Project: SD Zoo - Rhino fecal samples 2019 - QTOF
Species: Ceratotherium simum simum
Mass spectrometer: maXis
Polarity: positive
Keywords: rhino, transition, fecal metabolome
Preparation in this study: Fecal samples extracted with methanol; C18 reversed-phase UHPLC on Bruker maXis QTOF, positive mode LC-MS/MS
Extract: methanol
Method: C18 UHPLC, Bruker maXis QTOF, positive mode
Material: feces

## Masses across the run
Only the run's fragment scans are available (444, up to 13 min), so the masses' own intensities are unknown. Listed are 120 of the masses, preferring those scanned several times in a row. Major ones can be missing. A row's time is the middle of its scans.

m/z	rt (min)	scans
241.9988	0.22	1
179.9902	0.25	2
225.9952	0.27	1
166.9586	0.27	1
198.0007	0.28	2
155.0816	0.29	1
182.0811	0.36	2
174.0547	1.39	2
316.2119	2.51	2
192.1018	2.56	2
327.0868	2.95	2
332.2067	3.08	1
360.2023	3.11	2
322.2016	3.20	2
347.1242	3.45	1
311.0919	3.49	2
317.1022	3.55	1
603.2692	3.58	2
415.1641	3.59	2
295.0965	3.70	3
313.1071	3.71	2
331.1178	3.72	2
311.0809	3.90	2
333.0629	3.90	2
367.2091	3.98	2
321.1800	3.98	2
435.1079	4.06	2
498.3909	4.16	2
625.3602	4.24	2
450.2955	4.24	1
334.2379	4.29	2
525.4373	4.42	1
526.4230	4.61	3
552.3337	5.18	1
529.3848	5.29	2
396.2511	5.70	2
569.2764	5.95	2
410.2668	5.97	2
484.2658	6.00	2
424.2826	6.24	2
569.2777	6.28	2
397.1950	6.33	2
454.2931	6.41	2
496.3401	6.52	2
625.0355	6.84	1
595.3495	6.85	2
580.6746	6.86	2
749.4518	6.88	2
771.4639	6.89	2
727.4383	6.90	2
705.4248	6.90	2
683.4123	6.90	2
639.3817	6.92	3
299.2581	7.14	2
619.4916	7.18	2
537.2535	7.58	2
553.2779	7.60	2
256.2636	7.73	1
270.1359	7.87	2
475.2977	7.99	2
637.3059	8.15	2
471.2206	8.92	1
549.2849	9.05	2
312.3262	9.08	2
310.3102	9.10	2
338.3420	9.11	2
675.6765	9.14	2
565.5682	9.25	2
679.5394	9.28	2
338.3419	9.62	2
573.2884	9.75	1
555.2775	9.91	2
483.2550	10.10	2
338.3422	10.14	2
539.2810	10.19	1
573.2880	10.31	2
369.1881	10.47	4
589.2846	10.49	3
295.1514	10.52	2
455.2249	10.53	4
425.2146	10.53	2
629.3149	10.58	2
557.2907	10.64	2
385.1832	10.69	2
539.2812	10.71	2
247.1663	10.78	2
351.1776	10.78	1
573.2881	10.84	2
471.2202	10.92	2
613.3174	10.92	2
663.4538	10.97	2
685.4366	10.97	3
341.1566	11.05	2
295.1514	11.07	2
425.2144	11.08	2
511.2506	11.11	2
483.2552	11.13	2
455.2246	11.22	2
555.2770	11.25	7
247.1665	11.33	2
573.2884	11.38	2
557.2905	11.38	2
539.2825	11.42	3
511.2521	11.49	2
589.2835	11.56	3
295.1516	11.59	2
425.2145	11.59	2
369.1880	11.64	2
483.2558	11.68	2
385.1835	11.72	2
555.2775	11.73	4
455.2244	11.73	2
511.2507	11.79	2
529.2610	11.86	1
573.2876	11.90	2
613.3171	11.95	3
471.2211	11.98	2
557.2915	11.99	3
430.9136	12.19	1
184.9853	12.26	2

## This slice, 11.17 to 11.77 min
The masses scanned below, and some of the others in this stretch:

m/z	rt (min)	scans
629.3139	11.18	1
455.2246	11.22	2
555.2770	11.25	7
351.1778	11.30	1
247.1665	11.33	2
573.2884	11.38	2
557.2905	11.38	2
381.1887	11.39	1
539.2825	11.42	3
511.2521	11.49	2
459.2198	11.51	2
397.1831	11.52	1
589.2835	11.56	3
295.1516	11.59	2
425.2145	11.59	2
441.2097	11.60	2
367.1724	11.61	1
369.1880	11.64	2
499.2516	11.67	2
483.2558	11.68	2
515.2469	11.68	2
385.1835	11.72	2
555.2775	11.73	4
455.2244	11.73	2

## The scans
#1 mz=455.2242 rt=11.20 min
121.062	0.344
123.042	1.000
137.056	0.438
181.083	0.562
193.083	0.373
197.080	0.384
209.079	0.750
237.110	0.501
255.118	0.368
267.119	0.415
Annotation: Best ion formula, uncertain: C21H36NaO9+. This scan alone may not settle the call. Estimated probability 0.79.
Assigned peaks:
- 121.062: C6H10NaO+
- 267.119: C12H20NaO5+ (loss of C9H16O4)

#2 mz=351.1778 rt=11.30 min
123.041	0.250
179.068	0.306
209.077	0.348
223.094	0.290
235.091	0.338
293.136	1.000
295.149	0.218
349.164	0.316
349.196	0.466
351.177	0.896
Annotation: Ion C17H28NaO6+, likely [M+Na]+ of C17H28O6; structure open. Estimated probability 0.80.
Assigned peaks:
- 223.094: C10H16NaO4+ (loss of C7H12O2)
- 293.136: C14H22NaO5+ (loss of C3H6O)
- 351.177: C17H28NaO6+ precursor

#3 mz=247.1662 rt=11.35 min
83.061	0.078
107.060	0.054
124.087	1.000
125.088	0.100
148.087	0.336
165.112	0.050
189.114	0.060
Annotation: Best ion formula, uncertain: C12H19N6+. Estimated probability 0.74.
Assigned peaks:
- 83.061: C4H7N2+ (loss of C8H12N4)
- 107.060: C6H7N2+ (loss of C6H12N4)
- 124.087: C6H10N3+ (loss of C6H9N3)
- 148.087: C8H10N3+ (loss of C4H9N3)
- 189.114: C10H13N4+ (loss of C2H6N2)

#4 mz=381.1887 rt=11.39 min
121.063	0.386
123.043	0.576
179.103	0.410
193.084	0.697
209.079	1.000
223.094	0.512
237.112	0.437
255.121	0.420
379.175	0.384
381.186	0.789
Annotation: Ion C18H30NaO7+, likely [M+Na]+ of C18H30O7; structure open. This scan alone may not settle the call. Estimated probability 0.89.
Assigned peaks:
- 121.063: C6H10NaO+
- 179.103: C9H16NaO2+
- 223.094: C10H16NaO4+ (loss of C8H14O3)
- 381.186: C18H30NaO7+ precursor

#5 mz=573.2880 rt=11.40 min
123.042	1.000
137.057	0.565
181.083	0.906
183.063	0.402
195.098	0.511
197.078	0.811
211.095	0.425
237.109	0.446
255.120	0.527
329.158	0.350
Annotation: Formula candidates: C26H46NaO12+ 0.13. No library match.

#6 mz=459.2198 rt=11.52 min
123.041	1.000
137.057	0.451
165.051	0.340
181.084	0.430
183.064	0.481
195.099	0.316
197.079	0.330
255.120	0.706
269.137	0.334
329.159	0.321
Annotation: Best ion formula, uncertain: C20H36NaO10+. This ion alone may not settle the call. Estimated probability 0.73.
Assigned peaks:
- 269.137: C12H22NaO5+ (loss of C8H14O5)

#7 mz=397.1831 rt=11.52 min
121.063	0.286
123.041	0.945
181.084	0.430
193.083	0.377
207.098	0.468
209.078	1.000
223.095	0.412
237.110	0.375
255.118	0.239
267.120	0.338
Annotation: Ion C18H30NaO8+, likely [M+Na]+ of C18H30O8; structure open. This scan alone may not settle the call. Estimated probability 0.84.
Assigned peaks:
- 121.063: C6H10NaO+
- 207.098: C10H16NaO3+ (loss of C8H14O5)
- 223.095: C10H16NaO4+ (loss of C8H14O4)
- 267.120: C12H20NaO5+ (loss of C6H10O3)

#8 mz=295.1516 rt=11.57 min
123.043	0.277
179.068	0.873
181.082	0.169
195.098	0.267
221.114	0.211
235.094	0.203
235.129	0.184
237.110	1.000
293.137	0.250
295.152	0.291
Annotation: Best ion formula, uncertain: C14H24NaO5+. Estimated probability 0.80.
Ranked candidates for C14H24O5 [M+Na]+:
- 1,2-bis[(4S)-2,2-dimethyl-1,3-dioxolan-4-yl]but-3-en-2-ol, C=CC(O)(CC1COC(C)(C)O1)C1COC(C)(C)O1 16%
- something else 84%
Assigned peaks:
- 221.114: C11H18NaO3+ (loss of C3H6O2)
- 235.094: C11H16NaO4+ (loss of C3H8O)
- 295.152: C14H24NaO5+ precursor

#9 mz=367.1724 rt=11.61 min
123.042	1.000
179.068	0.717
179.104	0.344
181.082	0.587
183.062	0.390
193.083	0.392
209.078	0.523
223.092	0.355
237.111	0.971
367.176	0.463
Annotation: Ion C17H28NaO7+, likely [M+Na]+ of C17H28O7; structure open. This scan alone may not settle the call. Estimated probability 0.72.
Assigned peaks:
- 179.104: C9H16NaO2+ (loss of C8H12O5)
- 367.176: C17H28NaO7+ precursor

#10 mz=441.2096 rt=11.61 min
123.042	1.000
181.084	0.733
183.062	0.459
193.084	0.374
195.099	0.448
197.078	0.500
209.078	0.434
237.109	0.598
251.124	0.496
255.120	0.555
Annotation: Ion C20H34NaO9+, likely [M+Na]+ of C20H34O9; structure open. This scan alone may not settle the call. Estimated probability 0.79.
Assigned peaks:
- 183.062: C7H12NaO4+
- 251.124: C12H20NaO4+ (loss of C8H14O5)

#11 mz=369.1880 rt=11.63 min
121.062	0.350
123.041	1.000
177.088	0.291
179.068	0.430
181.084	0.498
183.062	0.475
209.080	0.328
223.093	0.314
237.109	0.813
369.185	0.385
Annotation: Formula candidates: C17H30NaO7+ 0.14. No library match.

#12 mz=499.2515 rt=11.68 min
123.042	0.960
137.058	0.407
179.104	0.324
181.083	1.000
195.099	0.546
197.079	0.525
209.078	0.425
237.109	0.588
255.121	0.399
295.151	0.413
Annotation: Best ion formula, uncertain: C23H40NaO10+. This scan alone may not settle the call. Estimated probability 0.73.
Assigned peaks:
- 179.104: C9H16NaO2+
- 295.151: C14H24NaO5+

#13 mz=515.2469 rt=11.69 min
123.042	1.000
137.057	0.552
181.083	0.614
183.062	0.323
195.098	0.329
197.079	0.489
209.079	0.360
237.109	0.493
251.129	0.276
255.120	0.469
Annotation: Best ion formula, uncertain: C21H35N6O9+. The call may need more than this one scan. Estimated probability 0.60.

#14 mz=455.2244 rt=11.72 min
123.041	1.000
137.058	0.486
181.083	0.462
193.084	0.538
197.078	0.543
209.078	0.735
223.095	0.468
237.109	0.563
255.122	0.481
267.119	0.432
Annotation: Ion C21H36NaO9+, likely [M+Na]+ of C21H36O9; structure open. This scan alone may not settle the call. Estimated probability 0.70.
Assigned peaks:
- 223.095: C10H16NaO4+
- 267.119: C12H20NaO5+ (loss of C9H16O4)

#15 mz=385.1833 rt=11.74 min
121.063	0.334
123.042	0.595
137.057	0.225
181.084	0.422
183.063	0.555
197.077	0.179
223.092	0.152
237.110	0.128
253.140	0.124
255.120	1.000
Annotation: Best ion formula, uncertain: C17H30NaO8+. Estimated probability 0.60.
Assigned peaks:
- 121.063: C6H10NaO+
- 183.063: C7H12NaO4+
- 253.140: C12H22NaO4+ (loss of C5H8O4)

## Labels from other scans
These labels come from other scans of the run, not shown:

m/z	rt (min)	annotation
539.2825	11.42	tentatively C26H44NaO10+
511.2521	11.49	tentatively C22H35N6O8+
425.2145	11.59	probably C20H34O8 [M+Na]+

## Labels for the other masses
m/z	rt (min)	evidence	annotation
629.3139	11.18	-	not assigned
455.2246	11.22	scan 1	tentatively C21H36NaO9+
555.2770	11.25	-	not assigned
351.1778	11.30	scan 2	probably C17H28O6 [M+Na]+
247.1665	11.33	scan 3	tentatively C12H19N6+
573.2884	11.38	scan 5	not assigned
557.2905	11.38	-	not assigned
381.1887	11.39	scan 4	probably C18H30O7 [M+Na]+
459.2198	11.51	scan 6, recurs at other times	tentatively C20H36NaO10+ (perhaps background, or a peak's tail)
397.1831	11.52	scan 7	probably C18H30O8 [M+Na]+
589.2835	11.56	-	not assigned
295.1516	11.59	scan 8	tentatively C14H24NaO5+
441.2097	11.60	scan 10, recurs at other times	probably C20H34O9 [M+Na]+ (perhaps background, or a peak's tail)
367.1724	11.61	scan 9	probably C17H28O7 [M+Na]+
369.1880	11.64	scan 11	not assigned
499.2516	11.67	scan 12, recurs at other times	tentatively C23H40NaO10+ (perhaps background, or a peak's tail)
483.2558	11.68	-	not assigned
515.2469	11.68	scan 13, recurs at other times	tentatively C21H35N6O9+ (perhaps background, or a peak's tail)
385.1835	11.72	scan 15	tentatively C17H30NaO8+
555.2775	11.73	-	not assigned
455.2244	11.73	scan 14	probably C21H36O9 [M+Na]+